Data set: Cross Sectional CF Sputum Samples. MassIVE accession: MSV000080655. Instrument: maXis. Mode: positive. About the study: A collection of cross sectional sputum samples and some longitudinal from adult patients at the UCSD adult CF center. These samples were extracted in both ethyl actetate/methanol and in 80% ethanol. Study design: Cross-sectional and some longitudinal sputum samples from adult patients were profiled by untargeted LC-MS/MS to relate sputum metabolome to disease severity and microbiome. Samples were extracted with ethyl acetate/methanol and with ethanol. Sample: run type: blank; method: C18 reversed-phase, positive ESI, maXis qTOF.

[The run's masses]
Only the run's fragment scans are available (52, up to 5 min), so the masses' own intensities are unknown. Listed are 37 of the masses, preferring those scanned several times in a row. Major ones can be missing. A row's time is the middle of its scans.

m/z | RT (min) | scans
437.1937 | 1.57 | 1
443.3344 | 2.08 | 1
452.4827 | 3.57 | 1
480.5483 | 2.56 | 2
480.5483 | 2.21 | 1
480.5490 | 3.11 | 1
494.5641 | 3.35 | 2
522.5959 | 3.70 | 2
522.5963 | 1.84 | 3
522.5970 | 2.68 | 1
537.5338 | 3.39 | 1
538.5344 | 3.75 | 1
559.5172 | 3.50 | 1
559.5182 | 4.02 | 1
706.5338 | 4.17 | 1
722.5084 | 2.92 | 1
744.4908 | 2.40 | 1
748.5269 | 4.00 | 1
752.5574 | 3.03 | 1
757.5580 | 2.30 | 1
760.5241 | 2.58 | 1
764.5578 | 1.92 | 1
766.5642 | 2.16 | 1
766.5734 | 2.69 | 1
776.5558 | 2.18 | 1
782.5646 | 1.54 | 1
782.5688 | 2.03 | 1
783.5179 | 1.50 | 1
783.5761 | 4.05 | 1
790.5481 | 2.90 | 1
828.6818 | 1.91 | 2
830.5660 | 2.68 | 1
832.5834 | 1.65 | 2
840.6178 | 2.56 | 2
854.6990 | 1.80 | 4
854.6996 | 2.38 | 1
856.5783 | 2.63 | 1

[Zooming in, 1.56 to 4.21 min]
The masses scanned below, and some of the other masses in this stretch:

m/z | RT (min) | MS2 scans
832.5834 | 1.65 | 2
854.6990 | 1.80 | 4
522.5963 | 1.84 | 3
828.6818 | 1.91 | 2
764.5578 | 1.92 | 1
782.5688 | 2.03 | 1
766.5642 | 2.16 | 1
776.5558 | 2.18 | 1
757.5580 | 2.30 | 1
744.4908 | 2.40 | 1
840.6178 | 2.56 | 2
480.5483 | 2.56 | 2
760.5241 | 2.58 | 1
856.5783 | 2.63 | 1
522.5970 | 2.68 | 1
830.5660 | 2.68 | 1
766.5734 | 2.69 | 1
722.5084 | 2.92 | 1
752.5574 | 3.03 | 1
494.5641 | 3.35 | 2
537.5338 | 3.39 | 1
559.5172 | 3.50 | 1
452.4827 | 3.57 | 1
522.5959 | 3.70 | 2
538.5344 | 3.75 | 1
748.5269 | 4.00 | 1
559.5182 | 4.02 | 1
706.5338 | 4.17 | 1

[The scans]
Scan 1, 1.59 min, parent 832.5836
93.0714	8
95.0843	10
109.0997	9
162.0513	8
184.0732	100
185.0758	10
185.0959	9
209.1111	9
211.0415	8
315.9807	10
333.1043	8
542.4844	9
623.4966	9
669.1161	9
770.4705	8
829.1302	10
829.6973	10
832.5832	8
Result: Fragments are those of a phosphatidylcholine. Mass fits PC 40:7, C48H82NO8P, as [M+H]+.
Assigned peaks:
m/z 832.5832 C48H83NO8P+ (precursor)
m/z 185.0959 C13H13O+
m/z 184.0732 C5H15NO4P+

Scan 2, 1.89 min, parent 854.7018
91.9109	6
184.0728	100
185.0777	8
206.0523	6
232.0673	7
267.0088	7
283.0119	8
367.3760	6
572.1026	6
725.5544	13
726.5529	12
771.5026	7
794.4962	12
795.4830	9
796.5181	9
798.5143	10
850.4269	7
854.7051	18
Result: [M+H]+ of PC O-42:3, C50H96NO7P (rule-based lipid annotation).
Assigned peaks:
m/z 854.7051 C50H97NO7P+ (precursor)
m/z 726.5529 C42H79O7P+•
m/z 184.0728 C5H15NO4P+

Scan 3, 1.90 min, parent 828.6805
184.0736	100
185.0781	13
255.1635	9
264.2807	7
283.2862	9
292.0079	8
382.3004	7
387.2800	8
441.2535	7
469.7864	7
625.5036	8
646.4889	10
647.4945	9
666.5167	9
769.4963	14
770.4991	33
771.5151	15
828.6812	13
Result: Lipid: PC O-40:2 (C48H94NO7P, [M+H]+).
Assigned peaks:
m/z 828.6812 C48H95NO7P+ (precursor)
m/z 184.0736 C5H15NO4P+

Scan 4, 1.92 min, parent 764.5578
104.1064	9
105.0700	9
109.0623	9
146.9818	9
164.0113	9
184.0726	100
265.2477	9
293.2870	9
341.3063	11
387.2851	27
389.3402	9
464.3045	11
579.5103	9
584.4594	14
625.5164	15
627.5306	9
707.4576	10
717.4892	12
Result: Tentative composition C44H79NO7P+. (p = 0.74).
Assigned peaks:
m/z 464.3045 C27H45O4P+•
m/z 389.3402 C26H45O2+
m/z 341.3063 C21H41O3+
m/z 184.0726 C5H15NO4P+
m/z 164.0113 C4H7NO4P+
m/z 105.0700 C8H9+
m/z 104.1064 C5H14NO+

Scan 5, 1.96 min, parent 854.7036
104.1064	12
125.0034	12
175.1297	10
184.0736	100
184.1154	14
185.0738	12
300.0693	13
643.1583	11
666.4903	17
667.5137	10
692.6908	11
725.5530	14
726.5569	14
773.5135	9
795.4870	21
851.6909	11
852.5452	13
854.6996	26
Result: Lipid: PC O-42:3 (C50H96NO7P, [M+H]+).
Assigned peaks:
m/z 854.6996 C50H97NO7P+ (precursor)
m/z 726.5569 C42H79O7P+•
m/z 692.6908 C45H90NO3+
m/z 184.0736 C5H15NO4P+
m/z 104.1064 C5H14NO+

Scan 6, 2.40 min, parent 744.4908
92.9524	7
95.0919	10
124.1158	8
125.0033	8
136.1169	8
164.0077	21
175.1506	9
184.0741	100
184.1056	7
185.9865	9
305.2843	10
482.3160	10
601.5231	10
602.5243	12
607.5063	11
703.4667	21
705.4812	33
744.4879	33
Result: Formula candidates: C41H72NNaO7P+, score 0.08.

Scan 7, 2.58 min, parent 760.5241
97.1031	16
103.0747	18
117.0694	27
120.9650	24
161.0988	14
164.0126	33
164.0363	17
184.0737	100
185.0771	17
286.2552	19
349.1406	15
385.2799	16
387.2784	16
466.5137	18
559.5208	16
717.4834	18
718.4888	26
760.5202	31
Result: The ion is best explained as C44H75NO7P+.
Assigned peaks:
m/z 760.5202 C44H75NO7P+ (precursor)
m/z 718.4888 C42H71O7P+•
m/z 717.4834 C42H70O7P+ (C2H5N lost)
m/z 349.1406 C15H26O7P+
m/z 184.0737 C5H15NO4P+
m/z 117.0694 C9H9+
m/z 103.0747 C5H11O2+

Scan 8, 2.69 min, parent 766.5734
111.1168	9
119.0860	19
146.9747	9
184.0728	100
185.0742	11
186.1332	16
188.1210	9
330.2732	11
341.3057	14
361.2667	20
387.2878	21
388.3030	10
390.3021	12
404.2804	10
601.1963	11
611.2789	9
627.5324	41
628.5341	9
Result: Lipid: PC O-36:5 (C44H80NO7P, [M+H]+).
Assigned peaks:
m/z 627.5324 C41H71O4+
m/z 404.2804 C24H38NO4+
m/z 390.3021 C24H40NO3+
m/z 387.2878 C25H39O3+
m/z 341.3057 C21H41O3+
m/z 184.0728 C5H15NO4P+
m/z 119.0860 C9H11+
m/z 111.1168 C8H15+

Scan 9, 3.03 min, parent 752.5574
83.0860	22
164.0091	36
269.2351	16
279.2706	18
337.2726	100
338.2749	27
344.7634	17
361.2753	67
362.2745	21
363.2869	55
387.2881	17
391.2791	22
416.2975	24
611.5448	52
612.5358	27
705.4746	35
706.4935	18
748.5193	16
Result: Tentative composition C43H79NO7P+.

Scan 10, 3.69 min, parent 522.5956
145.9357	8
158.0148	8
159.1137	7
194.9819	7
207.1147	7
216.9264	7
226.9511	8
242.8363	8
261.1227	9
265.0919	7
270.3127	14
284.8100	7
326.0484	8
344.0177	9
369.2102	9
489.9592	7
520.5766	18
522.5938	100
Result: Tentative composition C36H76N+.

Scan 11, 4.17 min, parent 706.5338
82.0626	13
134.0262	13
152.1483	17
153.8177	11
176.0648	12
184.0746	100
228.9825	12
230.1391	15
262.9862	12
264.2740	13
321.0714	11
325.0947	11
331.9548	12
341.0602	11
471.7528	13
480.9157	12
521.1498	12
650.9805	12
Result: Level 3: PC 30:0 | C38H76NO8P | [M+H]+. Only the total of carbons and double bonds is known.
Assigned peaks:
m/z 230.1391 C11H20NO4+
m/z 184.0746 C12H10NO+

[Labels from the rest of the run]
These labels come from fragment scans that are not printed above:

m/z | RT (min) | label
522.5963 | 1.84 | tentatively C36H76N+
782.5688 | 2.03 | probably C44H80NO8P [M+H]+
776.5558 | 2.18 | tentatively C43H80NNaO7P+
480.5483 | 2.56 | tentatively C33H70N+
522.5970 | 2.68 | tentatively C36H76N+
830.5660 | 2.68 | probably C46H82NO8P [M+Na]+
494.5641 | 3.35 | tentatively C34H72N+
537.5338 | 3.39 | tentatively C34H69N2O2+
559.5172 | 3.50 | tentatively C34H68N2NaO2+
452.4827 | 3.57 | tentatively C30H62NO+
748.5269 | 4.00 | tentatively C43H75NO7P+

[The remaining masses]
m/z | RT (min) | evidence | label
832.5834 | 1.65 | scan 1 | PC 40:7, C48H82NO8P [M+H]+
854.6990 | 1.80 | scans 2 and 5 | PC O-42:3, C50H96NO7P [M+H]+
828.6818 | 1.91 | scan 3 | PC O-40:2, C48H94NO7P [M+H]+
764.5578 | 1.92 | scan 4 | tentatively C44H79NO7P+
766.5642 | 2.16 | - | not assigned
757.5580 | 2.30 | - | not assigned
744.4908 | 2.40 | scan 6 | not assigned
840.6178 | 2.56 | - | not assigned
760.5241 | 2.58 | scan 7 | C44H75NO7P+
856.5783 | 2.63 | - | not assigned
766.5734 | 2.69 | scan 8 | PC O-36:5, C44H80NO7P [M+H]+
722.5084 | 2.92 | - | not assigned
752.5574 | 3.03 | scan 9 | tentatively C43H79NO7P+
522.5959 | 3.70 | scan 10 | tentatively C36H76N+
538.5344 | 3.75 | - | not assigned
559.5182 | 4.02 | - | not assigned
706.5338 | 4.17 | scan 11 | PC 30:0, C38H76NO8P [M+H]+